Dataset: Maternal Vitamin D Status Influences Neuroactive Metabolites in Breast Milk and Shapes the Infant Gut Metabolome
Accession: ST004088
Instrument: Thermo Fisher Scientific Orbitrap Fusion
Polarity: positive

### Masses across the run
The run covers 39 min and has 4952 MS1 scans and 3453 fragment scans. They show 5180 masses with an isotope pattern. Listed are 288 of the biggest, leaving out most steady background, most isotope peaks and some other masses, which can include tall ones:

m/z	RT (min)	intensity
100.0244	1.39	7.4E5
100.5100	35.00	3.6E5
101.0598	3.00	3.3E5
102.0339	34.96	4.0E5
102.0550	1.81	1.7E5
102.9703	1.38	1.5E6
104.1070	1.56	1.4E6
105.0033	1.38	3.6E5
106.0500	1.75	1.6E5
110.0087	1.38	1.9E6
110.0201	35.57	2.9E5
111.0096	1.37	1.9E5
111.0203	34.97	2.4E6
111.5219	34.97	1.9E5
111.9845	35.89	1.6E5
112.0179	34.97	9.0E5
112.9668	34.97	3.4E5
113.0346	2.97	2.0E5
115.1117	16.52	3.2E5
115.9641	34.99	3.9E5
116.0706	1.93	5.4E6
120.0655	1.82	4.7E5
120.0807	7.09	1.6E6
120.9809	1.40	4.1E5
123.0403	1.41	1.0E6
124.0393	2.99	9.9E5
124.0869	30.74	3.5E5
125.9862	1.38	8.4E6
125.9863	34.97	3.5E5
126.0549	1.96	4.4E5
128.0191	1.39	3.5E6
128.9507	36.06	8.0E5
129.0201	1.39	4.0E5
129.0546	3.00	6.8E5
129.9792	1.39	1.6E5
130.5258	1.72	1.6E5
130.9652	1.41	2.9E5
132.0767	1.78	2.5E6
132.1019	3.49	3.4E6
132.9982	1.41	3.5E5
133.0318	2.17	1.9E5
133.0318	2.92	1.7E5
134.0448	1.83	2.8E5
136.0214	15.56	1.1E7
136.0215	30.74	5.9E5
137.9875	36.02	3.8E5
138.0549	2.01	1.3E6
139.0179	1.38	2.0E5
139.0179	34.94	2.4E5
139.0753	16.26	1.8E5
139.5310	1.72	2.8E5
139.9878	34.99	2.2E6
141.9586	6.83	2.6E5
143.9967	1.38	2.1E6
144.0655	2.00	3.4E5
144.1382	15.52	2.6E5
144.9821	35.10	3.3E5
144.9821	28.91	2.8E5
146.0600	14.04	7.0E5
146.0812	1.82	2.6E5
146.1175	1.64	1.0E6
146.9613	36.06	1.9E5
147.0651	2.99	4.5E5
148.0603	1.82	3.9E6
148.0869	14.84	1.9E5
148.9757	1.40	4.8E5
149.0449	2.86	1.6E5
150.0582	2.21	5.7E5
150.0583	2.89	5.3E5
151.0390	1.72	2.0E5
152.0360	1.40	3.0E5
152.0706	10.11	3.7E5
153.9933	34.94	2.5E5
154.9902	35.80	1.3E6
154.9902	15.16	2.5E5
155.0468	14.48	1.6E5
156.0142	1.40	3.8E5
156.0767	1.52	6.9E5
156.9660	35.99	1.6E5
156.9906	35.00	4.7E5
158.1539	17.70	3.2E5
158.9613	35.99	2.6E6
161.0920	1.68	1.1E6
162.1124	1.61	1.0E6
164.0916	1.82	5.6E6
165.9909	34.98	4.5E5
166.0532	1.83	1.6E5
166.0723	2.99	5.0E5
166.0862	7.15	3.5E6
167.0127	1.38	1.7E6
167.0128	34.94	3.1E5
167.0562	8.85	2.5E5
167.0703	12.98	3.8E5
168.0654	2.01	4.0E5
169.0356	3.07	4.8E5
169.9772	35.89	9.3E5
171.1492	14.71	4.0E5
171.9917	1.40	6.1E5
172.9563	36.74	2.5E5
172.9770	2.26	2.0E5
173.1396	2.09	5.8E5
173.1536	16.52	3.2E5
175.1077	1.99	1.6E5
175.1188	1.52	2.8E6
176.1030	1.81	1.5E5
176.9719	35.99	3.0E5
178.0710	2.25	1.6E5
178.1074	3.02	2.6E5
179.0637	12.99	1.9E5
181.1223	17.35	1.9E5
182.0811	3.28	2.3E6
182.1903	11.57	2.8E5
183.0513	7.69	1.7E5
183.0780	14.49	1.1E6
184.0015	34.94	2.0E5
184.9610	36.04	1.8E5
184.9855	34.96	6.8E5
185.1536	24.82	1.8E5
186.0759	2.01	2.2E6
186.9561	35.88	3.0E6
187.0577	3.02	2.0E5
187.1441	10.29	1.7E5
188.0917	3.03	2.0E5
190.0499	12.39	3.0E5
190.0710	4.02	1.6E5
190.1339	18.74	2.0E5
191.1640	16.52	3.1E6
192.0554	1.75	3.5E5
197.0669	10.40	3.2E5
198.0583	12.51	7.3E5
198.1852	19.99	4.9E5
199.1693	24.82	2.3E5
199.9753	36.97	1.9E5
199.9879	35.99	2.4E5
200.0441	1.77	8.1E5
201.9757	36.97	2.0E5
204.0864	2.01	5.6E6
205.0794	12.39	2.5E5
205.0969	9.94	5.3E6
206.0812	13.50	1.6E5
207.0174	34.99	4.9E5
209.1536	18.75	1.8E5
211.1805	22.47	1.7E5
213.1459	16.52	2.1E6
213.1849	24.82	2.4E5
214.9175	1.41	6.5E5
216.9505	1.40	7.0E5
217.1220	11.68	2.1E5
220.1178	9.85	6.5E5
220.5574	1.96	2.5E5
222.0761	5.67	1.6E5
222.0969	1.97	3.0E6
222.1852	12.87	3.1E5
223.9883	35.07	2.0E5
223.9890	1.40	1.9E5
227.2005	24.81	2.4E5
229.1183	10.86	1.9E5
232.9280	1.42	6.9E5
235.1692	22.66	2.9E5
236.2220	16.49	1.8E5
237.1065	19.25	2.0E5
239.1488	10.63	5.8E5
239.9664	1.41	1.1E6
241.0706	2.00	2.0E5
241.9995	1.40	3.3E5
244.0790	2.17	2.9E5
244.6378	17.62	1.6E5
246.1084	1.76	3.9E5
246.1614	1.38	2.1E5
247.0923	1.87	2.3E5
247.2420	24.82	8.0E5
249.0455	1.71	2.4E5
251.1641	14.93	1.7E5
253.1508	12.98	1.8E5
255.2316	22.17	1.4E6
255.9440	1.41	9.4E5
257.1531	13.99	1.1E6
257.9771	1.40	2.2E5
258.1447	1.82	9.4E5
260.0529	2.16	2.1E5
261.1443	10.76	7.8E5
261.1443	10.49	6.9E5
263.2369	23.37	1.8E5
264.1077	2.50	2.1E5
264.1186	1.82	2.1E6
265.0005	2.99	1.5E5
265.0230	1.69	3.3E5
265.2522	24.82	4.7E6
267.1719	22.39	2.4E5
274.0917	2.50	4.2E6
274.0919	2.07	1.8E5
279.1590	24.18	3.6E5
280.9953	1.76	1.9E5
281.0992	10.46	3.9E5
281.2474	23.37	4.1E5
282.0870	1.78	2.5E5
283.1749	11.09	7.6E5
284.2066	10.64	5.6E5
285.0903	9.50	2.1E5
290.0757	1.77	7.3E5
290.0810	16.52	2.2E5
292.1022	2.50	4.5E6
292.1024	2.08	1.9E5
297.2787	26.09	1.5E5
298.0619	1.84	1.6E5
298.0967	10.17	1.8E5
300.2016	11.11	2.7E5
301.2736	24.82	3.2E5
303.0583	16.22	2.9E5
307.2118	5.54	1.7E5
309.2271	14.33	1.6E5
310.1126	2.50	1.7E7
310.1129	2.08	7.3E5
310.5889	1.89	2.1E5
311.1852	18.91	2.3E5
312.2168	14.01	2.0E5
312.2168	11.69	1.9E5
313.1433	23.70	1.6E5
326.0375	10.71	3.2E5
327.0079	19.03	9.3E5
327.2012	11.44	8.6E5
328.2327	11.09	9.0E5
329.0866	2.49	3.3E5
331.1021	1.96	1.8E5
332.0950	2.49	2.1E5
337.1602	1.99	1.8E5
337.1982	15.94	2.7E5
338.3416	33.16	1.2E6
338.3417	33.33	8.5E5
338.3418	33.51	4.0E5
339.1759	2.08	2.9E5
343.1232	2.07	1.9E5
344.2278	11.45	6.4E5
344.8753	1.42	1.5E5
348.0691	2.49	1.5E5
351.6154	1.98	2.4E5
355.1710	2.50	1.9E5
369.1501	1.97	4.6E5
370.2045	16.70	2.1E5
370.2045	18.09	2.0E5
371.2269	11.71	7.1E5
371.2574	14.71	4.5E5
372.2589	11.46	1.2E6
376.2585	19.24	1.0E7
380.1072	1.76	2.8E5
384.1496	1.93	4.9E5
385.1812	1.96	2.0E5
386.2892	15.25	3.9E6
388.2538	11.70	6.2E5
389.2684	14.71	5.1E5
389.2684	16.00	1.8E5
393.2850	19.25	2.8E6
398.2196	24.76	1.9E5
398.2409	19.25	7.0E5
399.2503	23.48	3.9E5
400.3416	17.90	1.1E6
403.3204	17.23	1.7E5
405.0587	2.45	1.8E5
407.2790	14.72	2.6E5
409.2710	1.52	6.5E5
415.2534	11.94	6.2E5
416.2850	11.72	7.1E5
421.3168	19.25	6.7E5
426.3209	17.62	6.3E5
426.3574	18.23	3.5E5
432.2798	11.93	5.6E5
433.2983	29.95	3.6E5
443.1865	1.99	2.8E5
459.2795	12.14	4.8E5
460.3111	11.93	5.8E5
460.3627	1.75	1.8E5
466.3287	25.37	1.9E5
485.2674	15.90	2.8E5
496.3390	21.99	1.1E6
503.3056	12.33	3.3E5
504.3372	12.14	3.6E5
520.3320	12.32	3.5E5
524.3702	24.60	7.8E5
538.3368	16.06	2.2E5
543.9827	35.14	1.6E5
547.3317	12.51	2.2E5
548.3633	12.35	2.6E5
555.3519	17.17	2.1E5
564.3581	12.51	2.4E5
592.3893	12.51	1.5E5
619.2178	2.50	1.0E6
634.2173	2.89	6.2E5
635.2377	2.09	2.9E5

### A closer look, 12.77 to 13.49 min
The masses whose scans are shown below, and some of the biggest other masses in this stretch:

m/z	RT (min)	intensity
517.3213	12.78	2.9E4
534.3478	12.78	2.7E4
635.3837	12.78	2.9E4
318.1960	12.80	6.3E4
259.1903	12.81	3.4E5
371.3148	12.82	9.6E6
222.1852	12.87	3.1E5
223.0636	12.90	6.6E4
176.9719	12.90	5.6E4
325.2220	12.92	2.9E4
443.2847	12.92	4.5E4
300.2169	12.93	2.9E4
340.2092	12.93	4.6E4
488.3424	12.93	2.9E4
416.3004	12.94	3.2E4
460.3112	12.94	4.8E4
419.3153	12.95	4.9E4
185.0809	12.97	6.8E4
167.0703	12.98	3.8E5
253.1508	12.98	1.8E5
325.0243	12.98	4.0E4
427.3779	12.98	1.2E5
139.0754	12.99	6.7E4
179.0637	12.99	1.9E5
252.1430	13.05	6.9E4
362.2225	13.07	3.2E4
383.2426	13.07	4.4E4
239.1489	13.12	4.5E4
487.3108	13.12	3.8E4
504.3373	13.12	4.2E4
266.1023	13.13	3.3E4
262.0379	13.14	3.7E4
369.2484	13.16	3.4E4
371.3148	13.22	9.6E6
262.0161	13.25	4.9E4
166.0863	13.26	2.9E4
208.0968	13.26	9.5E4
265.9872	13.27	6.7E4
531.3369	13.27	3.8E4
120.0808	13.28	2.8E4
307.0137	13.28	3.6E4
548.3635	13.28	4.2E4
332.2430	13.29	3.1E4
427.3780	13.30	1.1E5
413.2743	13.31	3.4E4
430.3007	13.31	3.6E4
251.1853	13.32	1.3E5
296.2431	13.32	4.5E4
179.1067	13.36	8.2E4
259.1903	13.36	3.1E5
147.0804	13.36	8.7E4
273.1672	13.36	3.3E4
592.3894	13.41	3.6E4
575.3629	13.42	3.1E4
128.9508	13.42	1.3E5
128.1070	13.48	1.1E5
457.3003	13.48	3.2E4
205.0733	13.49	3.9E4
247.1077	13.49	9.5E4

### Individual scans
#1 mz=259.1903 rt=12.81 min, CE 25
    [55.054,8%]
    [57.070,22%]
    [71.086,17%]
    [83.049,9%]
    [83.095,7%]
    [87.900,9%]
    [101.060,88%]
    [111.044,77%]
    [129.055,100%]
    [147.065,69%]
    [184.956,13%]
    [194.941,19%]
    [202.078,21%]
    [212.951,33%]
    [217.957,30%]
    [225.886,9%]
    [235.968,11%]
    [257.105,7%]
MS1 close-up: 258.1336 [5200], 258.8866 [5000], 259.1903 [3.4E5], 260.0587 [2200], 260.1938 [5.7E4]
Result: C14H27O4+; most likely C14H26O4 as [M+H]+. No structure assigned.
Fragment ions: 147.065: C6H11O4+ (loss of C8H16) | 129.055: C6H9O3+ (loss of C8H18O) | 111.044: C6H7O2+ | 101.060: C5H9O2+ (loss of C9H18O2) | 83.049: C5H7O+ (loss of C9H20O3) | 71.086: C5H11+ (loss of C9H16O4) | 57.070: C4H9+ | 55.054: C4H7+
Possible structures for C14H26O4 [M+H]+ (probability): Mono(2-ethylhexyl) adipate, CCCCC(CC)COC(=O)CCCCC(=O)O (0.12) | Diisobutyl adipate, CC(C)COC(=O)CCCCC(=O)OCC(C)C (0.06) | dibutyladipate, CCCCOC(=O)CCCCC(=O)OCCCC (0.04) | other (0.78)

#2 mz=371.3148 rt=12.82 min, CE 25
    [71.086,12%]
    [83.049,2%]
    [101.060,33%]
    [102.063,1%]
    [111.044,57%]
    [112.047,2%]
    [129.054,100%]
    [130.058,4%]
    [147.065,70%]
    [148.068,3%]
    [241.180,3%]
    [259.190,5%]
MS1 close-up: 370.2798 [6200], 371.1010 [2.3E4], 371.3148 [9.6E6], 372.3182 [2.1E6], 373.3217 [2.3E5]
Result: [M+H]+ of Di(2-ethylhexyl) adipate (C22H42O4); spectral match. C(C)C(CCCC)COC(=O)CCCCC(=O)OCC(CC)CCCC Isomers are not excluded.
Fragment ions: 259.190: C14H27O4+ (loss of C8H16) | 241.180: C14H25O3+ (loss of C8H18O) | 147.065: C6H11O4+ | 129.054: C6H9O3+ | 111.044: C6H7O2+ | 101.060: C5H9O2+ | 83.049: C5H7O+ | 71.086: C5H11+

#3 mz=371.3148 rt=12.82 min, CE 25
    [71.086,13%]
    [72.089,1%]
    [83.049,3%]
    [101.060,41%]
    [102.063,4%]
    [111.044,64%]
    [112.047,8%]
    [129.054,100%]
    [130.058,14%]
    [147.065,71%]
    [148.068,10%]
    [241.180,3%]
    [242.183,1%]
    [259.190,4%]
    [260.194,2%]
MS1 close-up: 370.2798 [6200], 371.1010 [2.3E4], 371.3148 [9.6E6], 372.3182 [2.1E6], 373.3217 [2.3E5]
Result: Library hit: Di(2-ethylhexyl) adipate; C22H42O4; [M+H]+; CCCCC(CC)COC(=O)CCCCC(=O)OCC(CC)CCCC.
Fragment ions: 259.190: C14H27O4+ (loss of C8H16) | 241.180: C14H25O3+ (loss of C8H18O) | 147.065: C6H11O4+ | 129.054: C6H9O3+ | 111.044: C6H7O2+ | 101.060: C5H9O2+ | 83.049: C5H7O+ | 71.086: C5H11+

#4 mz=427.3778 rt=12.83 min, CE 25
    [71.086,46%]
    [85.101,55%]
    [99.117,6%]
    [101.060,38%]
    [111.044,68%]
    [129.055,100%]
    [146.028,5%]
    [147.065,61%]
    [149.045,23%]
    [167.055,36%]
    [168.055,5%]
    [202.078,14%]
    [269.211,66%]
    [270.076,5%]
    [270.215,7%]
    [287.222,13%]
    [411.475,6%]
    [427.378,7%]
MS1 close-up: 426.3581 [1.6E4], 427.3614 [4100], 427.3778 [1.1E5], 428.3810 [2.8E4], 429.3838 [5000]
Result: C26H51O4+; most likely C26H50O4 as [M+H]+. No structure assigned.
Fragment ions: 427.378: precursor | 287.222: C16H31O4+ (loss of C10H20) | 269.211: C16H29O3+ (loss of C10H22O) | 147.065: C6H11O4+ | 129.055: C6H9O3+ | 111.044: C6H7O2+ | 101.060: C5H9O2+ | 99.117: C7H15+ | 85.101: C6H13+ | 71.086: C5H11+
Possible structures for C26H50O4 [M+H]+ (probability): bis(8-methylnonyl) hexanedioate, CC(C)CCCCCCCOC(=O)CCCCC(=O)OCCCCCCCC(C)C (0.21) | didecyl hexanedioate, CCCCCCCCCCOC(=O)CCCCC(=O)OCCCCCCCCCC (0.05) | CC(C)CCCC(C)CCOC(=O)CCCCC(=O)OCCC(C)CCCC(C)C (in silico) (0.04) | bis(5-methyl-2-propan-2-ylhexyl) hexanedioate, CC(C)CCC(COC(=O)CCCCC(=O)OCC(CCC(C)C)C(C)C)C(C)C (0.04) | bis(2-ethyloctyl) hexanedioate, CCCCCCC(CC)COC(=O)CCCCC(=O)OCC(CC)CCCCCC (0.04) | other (0.62)

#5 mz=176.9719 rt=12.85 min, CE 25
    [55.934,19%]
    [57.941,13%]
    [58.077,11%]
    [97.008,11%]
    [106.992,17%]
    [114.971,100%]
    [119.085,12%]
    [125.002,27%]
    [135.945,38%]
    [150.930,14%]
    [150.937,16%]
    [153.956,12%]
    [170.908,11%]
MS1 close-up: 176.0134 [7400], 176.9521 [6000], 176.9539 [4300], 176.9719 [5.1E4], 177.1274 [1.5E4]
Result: Reads as inorganic or metal-containing ion.

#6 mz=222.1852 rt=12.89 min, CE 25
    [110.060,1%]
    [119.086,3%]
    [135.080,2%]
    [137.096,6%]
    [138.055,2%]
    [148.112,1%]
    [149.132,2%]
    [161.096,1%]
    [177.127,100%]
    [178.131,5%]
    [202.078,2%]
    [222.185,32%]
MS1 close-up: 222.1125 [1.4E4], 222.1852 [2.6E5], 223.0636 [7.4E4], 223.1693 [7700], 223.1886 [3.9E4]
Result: Composition C14H24NO+; not identified further.
Fragment ions: 222.185: precursor | 177.127: C12H17O+ (loss of C2H7N) | 137.096: C9H13O+ (loss of C5H11N)

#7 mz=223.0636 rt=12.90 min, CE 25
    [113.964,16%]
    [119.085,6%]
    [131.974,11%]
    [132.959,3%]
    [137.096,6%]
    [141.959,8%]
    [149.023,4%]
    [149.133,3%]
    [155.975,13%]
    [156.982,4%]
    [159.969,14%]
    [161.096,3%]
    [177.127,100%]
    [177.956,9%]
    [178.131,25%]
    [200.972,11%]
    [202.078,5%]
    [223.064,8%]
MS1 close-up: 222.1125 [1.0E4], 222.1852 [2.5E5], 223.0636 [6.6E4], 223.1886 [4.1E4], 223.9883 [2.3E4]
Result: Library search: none. Formula: undetermined. Small ions: 119.085 C9H11+. The spectrum may be mixed.

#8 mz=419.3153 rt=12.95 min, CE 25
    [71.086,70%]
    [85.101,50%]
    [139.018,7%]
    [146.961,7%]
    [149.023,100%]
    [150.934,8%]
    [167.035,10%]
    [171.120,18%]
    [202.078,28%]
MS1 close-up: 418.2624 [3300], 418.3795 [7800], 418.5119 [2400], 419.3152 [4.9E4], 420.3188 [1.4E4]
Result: Likely Diisononyl phthalate, CC(C)CCCCCCOC(=O)c1ccccc1C(=O)OCCCCCCC(C)C or a close isomer (C26H42O4, [M+H]+).
Fragment ions: 167.035: C8H7O4+ | 149.023: C8H5O3+ | 85.101: C6H13+ | 71.086: C5H11+
Possible structures for C26H42O4 [M+H]+ (probability): Diisononyl phthalate, CC(C)CCCCCCOC(=O)c1ccccc1C(=O)OCCCCCCC(C)C (0.20) | Bis(3,5,5-trimethylhexyl) phthalate, CC(CCOC(=O)c1ccccc1C(=O)OCCC(C)CC(C)(C)C)CC(C)(C)C (0.09) | bis(2,4-dimethylheptyl) benzene-1,2-dicarboxylate, CCCC(C)CC(C)COC(=O)c1ccccc1C(=O)OCC(C)CC(C)CCC (0.05) | Dinonyl phthalate, CCCCCCCCCOC(=O)c1ccccc1C(=O)OCCCCCCCCC (0.04) | other (0.62)

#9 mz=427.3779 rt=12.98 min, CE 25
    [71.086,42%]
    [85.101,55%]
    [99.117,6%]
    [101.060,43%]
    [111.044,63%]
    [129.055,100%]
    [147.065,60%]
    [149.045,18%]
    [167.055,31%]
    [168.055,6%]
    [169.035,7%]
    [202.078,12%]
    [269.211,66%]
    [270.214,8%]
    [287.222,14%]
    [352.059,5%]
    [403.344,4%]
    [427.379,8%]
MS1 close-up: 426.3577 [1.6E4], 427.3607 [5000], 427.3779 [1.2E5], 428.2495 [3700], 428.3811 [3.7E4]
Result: C26H51O4+; most likely C26H50O4 as [M+H]+. No structure assigned.
Fragment ions: 427.379: precursor | 287.222: C16H31O4+ (loss of C10H20) | 269.211: C16H29O3+ (loss of C10H22O) | 147.065: C6H11O4+ | 129.055: C6H9O3+ | 111.044: C6H7O2+ | 101.060: C5H9O2+ | 99.117: C7H15+ | 85.101: C6H13+ | 71.086: C5H11+
Possible structures for C26H50O4 [M+H]+ (probability): bis(8-methylnonyl) hexanedioate, CC(C)CCCCCCCOC(=O)CCCCC(=O)OCCCCCCCC(C)C (0.21) | didecyl hexanedioate, CCCCCCCCCCOC(=O)CCCCC(=O)OCCCCCCCCCC (0.05) | CC(C)CCCC(C)CCOC(=O)CCCCC(=O)OCCC(C)CCCC(C)C (in silico) (0.04) | bis(5-methyl-2-propan-2-ylhexyl) hexanedioate, CC(C)CCC(COC(=O)CCCCC(=O)OCC(CCC(C)C)C(C)C)C(C)C (0.04) | bis(2-ethyloctyl) hexanedioate, CCCCCCC(CC)COC(=O)CCCCC(=O)OCC(CC)CCCCCC (0.04) | other (0.62)

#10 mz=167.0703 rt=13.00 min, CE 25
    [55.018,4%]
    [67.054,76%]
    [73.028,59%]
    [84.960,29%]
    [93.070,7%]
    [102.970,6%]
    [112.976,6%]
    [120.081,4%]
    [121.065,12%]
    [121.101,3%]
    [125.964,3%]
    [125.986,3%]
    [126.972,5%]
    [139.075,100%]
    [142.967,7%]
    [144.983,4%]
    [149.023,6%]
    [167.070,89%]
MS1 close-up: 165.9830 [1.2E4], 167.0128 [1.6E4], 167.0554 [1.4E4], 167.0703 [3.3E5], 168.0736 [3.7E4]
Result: Composition C9H11O3+; not identified further.
Fragment ions: 167.070: precursor | 139.075: C8H11O2+ (loss of CO) | 121.065: C8H9O+ (loss of CH2O2) | 93.070: C7H9+ (loss of C2H2O3) | 73.028: C3H5O2+ (loss of C6H6O) | 67.054: C5H7+ (loss of C4H4O3)

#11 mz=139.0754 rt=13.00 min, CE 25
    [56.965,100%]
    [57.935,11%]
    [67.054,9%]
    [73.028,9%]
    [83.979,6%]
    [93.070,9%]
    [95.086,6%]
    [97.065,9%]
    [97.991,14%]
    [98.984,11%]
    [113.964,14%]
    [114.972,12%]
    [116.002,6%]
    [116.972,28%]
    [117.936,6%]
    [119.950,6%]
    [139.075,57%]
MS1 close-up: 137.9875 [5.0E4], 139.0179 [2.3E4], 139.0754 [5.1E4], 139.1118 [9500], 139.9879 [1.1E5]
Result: Elutes with scan 10, which has this ion among its fragments, so it may be a piece formed before the scan. Going by this scan only: Composition C8H11O2+; not identified further. Possibly formed in the source. Some main peaks are unassigned, so the spectrum may be mixed.

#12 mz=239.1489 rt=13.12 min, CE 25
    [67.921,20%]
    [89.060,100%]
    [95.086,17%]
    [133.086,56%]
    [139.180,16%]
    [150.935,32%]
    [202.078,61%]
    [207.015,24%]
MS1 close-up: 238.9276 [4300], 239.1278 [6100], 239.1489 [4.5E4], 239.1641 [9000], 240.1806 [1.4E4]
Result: Tentatively pentaethylene glycol, OCCOCCOCCOCCOCCO (C10H22O6, [M+H]+).
Fragment ions: 133.086: C6H13O3+ (loss of C4H10O3) | 95.086: C7H11+ | 89.060: C4H9O2+ (loss of C6H14O4)
Possible structures for C10H22O6 [M+H]+ (probability): pentaethylene glycol, OCCOCCOCCOCCOCCO (0.51) | other (0.49)

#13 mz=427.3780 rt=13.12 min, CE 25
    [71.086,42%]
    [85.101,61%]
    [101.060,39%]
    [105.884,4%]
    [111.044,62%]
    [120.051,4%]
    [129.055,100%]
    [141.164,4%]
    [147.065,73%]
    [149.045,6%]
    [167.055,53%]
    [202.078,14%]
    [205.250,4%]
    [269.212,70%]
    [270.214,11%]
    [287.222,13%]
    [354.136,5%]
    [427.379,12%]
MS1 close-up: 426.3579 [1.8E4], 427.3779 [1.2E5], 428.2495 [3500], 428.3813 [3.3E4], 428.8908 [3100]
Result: C26H51O4+; most likely C26H50O4 as [M+H]+. No structure assigned.
Fragment ions: 427.379: precursor | 287.222: C16H31O4+ (loss of C10H20) | 269.212: C16H29O3+ (loss of C10H22O) | 147.065: C6H11O4+ | 141.164: C10H21+ | 129.055: C6H9O3+ | 111.044: C6H7O2+ | 101.060: C5H9O2+ | 85.101: C6H13+ | 71.086: C5H11+
Possible structures for C26H50O4 [M+H]+ (probability): bis(8-methylnonyl) hexanedioate, CC(C)CCCCCCCOC(=O)CCCCC(=O)OCCCCCCCC(C)C (0.21) | didecyl hexanedioate, CCCCCCCCCCOC(=O)CCCCC(=O)OCCCCCCCCCC (0.05) | CC(C)CCCC(C)CCOC(=O)CCCCC(=O)OCCC(C)CCCC(C)C (in silico) (0.04) | bis(5-methyl-2-propan-2-ylhexyl) hexanedioate, CC(C)CCC(COC(=O)CCCCC(=O)OCC(CCC(C)C)C(C)C)C(C)C (0.04) | bis(2-ethyloctyl) hexanedioate, CCCCCCC(CC)COC(=O)CCCCC(=O)OCC(CC)CCCCCC (0.04) | other (0.62)

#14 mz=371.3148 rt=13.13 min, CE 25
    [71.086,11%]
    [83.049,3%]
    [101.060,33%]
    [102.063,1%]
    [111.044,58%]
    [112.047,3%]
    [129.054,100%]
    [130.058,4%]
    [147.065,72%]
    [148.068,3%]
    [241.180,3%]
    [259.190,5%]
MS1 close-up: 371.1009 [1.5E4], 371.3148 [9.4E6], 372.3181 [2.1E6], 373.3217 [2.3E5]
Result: [M+H]+, C22H42O4, CCCCC(CC)COC(=O)CCCCC(=O)OCC(CC)CCCC, Di(2-ethylhexyl) adipate [level 2].
Fragment ions: 259.190: C14H27O4+ (loss of C8H16) | 241.180: C14H25O3+ (loss of C8H18O) | 147.065: C6H11O4+ | 129.054: C6H9O3+ | 111.044: C6H7O2+ | 101.060: C5H9O2+ | 83.049: C5H7O+ | 71.086: C5H11+

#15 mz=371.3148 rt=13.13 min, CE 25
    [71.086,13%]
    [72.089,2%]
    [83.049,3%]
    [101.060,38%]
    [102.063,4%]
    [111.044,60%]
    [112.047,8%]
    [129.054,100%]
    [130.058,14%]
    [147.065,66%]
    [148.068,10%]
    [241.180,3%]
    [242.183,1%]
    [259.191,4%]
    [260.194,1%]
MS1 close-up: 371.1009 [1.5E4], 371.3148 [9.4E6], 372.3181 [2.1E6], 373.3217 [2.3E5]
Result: Level 2: Di(2-ethylhexyl) adipate | C22H42O4 | [M+H]+ | C(CCC(=O)OCC(CC)CCCC)CC(=O)OCC(CC)CCCC Regioisomers cannot be ruled out by MS2.
Fragment ions: 259.191: C14H27O4+ (loss of C8H16) | 241.180: C14H25O3+ (loss of C8H18O) | 147.065: C6H11O4+ | 129.054: C6H9O3+ | 111.044: C6H7O2+ | 101.060: C5H9O2+ | 83.049: C5H7O+ | 71.086: C5H11+

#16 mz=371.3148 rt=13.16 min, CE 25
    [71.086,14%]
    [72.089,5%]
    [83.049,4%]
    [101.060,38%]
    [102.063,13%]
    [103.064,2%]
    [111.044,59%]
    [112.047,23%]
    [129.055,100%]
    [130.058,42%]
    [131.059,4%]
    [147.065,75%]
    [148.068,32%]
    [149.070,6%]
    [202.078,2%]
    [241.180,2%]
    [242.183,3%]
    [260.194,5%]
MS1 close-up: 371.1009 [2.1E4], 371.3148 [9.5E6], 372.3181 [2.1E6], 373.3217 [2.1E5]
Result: [M+H]+ of C22H42O4. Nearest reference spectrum Di(2-ethylhexyl) adipate, CCCCC(CC)COC(=O)CCCCC(=O)OCC(CC)CCCC; the fit is partial, so an isomer is as likely.
Fragment ions: 241.180: C14H25O3+ (loss of C8H18O) | 147.065: C6H11O4+ | 129.055: C6H9O3+ | 111.044: C6H7O2+ | 101.060: C5H9O2+ | 83.049: C5H7O+ | 71.086: C5H11+

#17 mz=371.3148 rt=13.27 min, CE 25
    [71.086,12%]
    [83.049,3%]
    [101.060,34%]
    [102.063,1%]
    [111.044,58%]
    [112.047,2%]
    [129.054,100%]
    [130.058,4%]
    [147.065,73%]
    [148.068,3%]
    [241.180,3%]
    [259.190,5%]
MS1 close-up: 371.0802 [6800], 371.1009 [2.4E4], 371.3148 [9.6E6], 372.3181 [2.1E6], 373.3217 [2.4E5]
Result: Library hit: Di(2-ethylhexyl) adipate; C22H42O4; [M+H]+; CCCCC(CC)COC(=O)CCCCC(=O)OCC(CC)CCCC.
Fragment ions: 259.190: C14H27O4+ (loss of C8H16) | 241.180: C14H25O3+ (loss of C8H18O) | 147.065: C6H11O4+ | 129.054: C6H9O3+ | 111.044: C6H7O2+ | 101.060: C5H9O2+ | 83.049: C5H7O+ | 71.086: C5H11+

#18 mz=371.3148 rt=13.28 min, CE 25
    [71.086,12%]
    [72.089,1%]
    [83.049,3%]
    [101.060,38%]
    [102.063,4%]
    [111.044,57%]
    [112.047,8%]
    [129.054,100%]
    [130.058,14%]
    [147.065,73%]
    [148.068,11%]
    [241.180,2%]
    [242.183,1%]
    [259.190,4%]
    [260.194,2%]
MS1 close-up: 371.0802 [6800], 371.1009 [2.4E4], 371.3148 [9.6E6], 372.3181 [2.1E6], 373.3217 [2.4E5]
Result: Neutral formula C22H42O4 ([M+H]+); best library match Di(2-ethylhexyl) adipate, SMILES CCCCC(CC)COC(=O)CCCCC(=O)OCC(CC)CCCC. Regioisomers cannot be ruled out by MS2.
Fragment ions: 259.190: C14H27O4+ (loss of C8H16) | 241.180: C14H25O3+ (loss of C8H18O) | 147.065: C6H11O4+ | 129.054: C6H9O3+ | 111.044: C6H7O2+ | 101.060: C5H9O2+ | 83.049: C5H7O+ | 71.086: C5H11+

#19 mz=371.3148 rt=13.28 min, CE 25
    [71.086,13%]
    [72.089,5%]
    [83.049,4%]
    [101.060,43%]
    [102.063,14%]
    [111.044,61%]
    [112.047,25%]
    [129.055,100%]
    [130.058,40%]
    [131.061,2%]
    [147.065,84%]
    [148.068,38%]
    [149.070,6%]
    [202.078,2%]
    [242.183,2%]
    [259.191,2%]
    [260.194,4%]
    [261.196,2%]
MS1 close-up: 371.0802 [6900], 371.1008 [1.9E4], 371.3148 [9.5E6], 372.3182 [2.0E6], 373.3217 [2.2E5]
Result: Formula C22H42O4, ion [M+H]+. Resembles Di(2-ethylhexyl) adipate (CCCCC(CC)COC(=O)CCCCC(=O)OCC(CC)CCCC) but not peak for peak; possibly an isomer.
Fragment ions: 259.191: C14H27O4+ (loss of C8H16) | 147.065: C6H11O4+ | 129.055: C6H9O3+ | 111.044: C6H7O2+ | 101.060: C5H9O2+ | 83.049: C5H7O+ | 71.086: C5H11+

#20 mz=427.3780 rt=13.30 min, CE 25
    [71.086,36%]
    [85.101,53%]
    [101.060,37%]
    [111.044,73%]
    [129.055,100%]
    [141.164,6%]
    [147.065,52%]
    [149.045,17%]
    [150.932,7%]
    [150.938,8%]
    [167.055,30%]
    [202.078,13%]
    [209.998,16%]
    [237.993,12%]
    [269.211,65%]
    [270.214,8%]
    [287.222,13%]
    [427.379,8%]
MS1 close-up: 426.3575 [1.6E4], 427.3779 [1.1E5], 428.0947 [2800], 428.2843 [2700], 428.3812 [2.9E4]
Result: C26H51O4+; most likely C26H50O4 as [M+H]+. No structure assigned.
Fragment ions: 427.379: precursor | 287.222: C16H31O4+ (loss of C10H20) | 269.211: C16H29O3+ (loss of C10H22O) | 147.065: C6H11O4+ | 141.164: C10H21+ | 129.055: C6H9O3+ | 111.044: C6H7O2+ | 101.060: C5H9O2+ | 85.101: C6H13+ | 71.086: C5H11+
Possible structures for C26H50O4 [M+H]+ (probability): bis(8-methylnonyl) hexanedioate, CC(C)CCCCCCCOC(=O)CCCCC(=O)OCCCCCCCC(C)C (0.21) | didecyl hexanedioate, CCCCCCCCCCOC(=O)CCCCC(=O)OCCCCCCCCCC (0.05) | CC(C)CCCC(C)CCOC(=O)CCCCC(=O)OCCC(C)CCCC(C)C (in silico) (0.04) | bis(5-methyl-2-propan-2-ylhexyl) hexanedioate, CC(C)CCC(COC(=O)CCCCC(=O)OCC(CCC(C)C)C(C)C)C(C)C (0.04) | bis(2-ethyloctyl) hexanedioate, CCCCCCC(CC)COC(=O)CCCCC(=O)OCC(CC)CCCCCC (0.04) | other (0.62)

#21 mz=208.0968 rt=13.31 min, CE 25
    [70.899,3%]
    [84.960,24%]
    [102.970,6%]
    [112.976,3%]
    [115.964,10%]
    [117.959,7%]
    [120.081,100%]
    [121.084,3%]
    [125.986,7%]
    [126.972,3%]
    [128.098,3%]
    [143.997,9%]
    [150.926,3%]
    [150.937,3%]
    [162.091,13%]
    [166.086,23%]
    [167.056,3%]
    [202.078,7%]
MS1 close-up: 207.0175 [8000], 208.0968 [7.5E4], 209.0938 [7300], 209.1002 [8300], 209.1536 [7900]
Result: [M+H]+ of C11H13NO3: N-acetylphenylalanine, CC(=O)NC(Cc1ccccc1)C(=O)O.
Fragment ions: 166.086: C9H12NO2+ (loss of C2H2O) | 162.091: C10H12NO+ (loss of CH2O2) | 120.081: C8H10N+ phenylalanine immonium
Possible structures for C11H13NO3 [M+H]+ (probability): N-acetylphenylalanine, CC(=O)NC(Cc1ccccc1)C(=O)O (0.90) | other (0.10)

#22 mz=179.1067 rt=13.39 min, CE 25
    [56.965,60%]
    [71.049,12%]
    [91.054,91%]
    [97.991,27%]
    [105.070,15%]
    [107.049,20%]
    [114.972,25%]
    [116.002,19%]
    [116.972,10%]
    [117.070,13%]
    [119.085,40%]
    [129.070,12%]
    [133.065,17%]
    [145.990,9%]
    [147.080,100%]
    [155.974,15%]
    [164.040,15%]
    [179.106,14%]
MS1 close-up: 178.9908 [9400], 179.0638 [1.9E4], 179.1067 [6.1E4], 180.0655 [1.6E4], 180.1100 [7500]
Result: Composition C11H15O2+; not identified further.
Fragment ions: 179.106: precursor | 147.080: C10H11O+ (loss of CH4O) | 133.065: C9H9O+ (loss of C2H6O) | 129.070: C10H9+ | 119.085: C9H11+ (loss of C2H4O2) | 117.070: C9H9+ (loss of C2H6O2) | 107.049: C7H7O+ (loss of C4H8O) | 105.070: C8H9+ (loss of C3H6O2) | 91.054: C7H7+ (loss of C4H8O2) | 71.049: C4H7O+ (loss of C7H8O)

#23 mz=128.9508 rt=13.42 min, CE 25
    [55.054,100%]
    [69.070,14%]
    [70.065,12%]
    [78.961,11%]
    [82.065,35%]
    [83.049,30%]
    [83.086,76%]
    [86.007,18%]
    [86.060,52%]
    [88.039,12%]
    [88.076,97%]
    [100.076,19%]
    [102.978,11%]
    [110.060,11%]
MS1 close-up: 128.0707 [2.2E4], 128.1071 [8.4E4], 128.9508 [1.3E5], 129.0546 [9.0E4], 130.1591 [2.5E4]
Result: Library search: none. Formula: undetermined.

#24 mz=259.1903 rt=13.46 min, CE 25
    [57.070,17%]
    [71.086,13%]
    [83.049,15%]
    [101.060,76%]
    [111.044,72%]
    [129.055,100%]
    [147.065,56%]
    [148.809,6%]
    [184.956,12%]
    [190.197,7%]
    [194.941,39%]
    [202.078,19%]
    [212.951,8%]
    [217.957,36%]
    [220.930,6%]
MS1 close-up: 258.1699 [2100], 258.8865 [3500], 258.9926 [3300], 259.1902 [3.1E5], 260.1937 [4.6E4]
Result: C14H27O4+; most likely C14H26O4 as [M+H]+. No structure assigned.
Fragment ions: 147.065: C6H11O4+ (loss of C8H16) | 129.055: C6H9O3+ (loss of C8H18O) | 111.044: C6H7O2+ | 101.060: C5H9O2+ (loss of C9H18O2) | 83.049: C5H7O+ (loss of C9H20O3) | 71.086: C5H11+ (loss of C9H16O4) | 57.070: C4H9+
Possible structures for C14H26O4 [M+H]+ (probability): Mono(2-ethylhexyl) adipate, CCCCC(CC)COC(=O)CCCCC(=O)O (0.12) | Diisobutyl adipate, CC(C)COC(=O)CCCCC(=O)OCC(C)C (0.06) | dibutyladipate, CCCCOC(=O)CCCCC(=O)OCCCC (0.04) | other (0.78)

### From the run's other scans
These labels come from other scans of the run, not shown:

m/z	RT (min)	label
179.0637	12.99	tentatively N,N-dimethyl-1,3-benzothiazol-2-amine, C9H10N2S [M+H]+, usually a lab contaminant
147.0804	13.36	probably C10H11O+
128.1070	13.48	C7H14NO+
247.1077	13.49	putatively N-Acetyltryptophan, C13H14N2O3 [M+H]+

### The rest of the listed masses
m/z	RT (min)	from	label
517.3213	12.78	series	probably a PEG-type polymer or detergent, in a series with steps of C2H4O
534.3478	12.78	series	probably a PEG-type polymer or detergent, in a series with steps of C2H4O
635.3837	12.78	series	probably a PEG-type polymer or detergent, in a series with steps of C2H4O
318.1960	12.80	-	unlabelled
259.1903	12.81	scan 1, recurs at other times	probably C14H26O4 [M+H]+ (perhaps background, or a peak's tail)
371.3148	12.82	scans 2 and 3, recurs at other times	putatively Di(2-ethylhexyl) adipate, C22H42O4 [M+H]+, usually a lab contaminant (perhaps background, or a peak's tail)
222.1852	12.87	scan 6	C14H24NO+
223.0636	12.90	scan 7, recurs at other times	unlabelled (perhaps background, or a peak's tail)
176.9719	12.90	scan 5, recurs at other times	probably an inorganic or metal-containing ion (perhaps background, or a peak's tail)
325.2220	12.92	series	probably a PEG-type polymer or detergent, in a series with steps of C2H4O
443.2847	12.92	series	probably a PEG-type polymer or detergent, in a series with steps of C2H4O
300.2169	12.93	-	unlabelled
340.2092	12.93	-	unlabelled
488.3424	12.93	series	probably a PEG-type polymer or detergent, in a series with steps of C2H4O
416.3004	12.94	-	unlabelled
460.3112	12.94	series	probably a PEG-type polymer or detergent, in a series with steps of C2H4O
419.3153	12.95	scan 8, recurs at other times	likely Diisononyl phthalate or an isomer, C26H42O4 [M+H]+, usually a lab contaminant (perhaps background, or a peak's tail)
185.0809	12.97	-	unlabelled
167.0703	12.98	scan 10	C9H11O3+
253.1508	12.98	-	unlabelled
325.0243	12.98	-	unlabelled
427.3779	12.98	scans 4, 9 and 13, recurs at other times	probably C26H50O4 [M+H]+ (perhaps background, or a peak's tail)
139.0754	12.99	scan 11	probably C8H11O2+ (the spectrum may be mixed)
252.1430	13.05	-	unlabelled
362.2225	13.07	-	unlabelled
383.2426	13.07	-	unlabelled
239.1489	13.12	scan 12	tentatively pentaethylene glycol, C10H22O6 [M+H]+, usually a lab contaminant
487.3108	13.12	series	probably a PEG-type polymer or detergent, in a series with steps of C2H4O
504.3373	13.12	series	probably a PEG-type polymer or detergent, in a series with steps of C2H4O
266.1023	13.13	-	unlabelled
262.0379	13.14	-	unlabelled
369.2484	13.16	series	probably a PEG-type polymer or detergent, in a series with steps of C2H4O
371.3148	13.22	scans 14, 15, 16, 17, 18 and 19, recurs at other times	putatively Di(2-ethylhexyl) adipate, C22H42O4 [M+H]+, usually a lab contaminant (perhaps background, or a peak's tail)
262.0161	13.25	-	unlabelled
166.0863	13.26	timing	probably an in-source fragment of the molecule that gives 208.0968 (N-acetylphenylalanine)
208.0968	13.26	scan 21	N-acetylphenylalanine, C11H13NO3 [M+H]+
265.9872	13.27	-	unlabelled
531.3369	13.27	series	probably a PEG-type polymer or detergent, in a series with steps of C2H4O
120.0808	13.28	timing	probably an in-source fragment of the molecule that gives 208.0968 (N-acetylphenylalanine)
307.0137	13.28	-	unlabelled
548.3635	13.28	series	probably a PEG-type polymer or detergent, in a series with steps of C2H4O
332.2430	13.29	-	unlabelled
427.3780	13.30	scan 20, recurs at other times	probably C26H50O4 [M+H]+ (perhaps background, or a peak's tail)
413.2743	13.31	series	probably a PEG-type polymer or detergent, in a series with steps of C2H4O
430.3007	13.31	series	probably a PEG-type polymer or detergent, in a series with steps of C2H4O
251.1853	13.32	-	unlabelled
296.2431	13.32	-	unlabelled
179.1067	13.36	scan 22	C11H15O2+
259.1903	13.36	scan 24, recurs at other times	probably C14H26O4 [M+H]+ (perhaps background, or a peak's tail)
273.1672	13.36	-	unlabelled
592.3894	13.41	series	probably a PEG-type polymer or detergent, in a series with steps of C2H4O
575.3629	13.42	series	probably a PEG-type polymer or detergent, in a series with steps of C2H4O
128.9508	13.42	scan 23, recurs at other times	unlabelled (perhaps background, or a peak's tail)
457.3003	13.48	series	probably a PEG-type polymer or detergent, in a series with steps of C2H4O
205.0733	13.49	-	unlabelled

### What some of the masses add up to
- At 13.26 min, 3 masses probably come from one molecule, N-acetylphenylalanine (C11H13NO3): 208.0968 [M+H]+, 120.0808 fragment and 166.0863 fragment.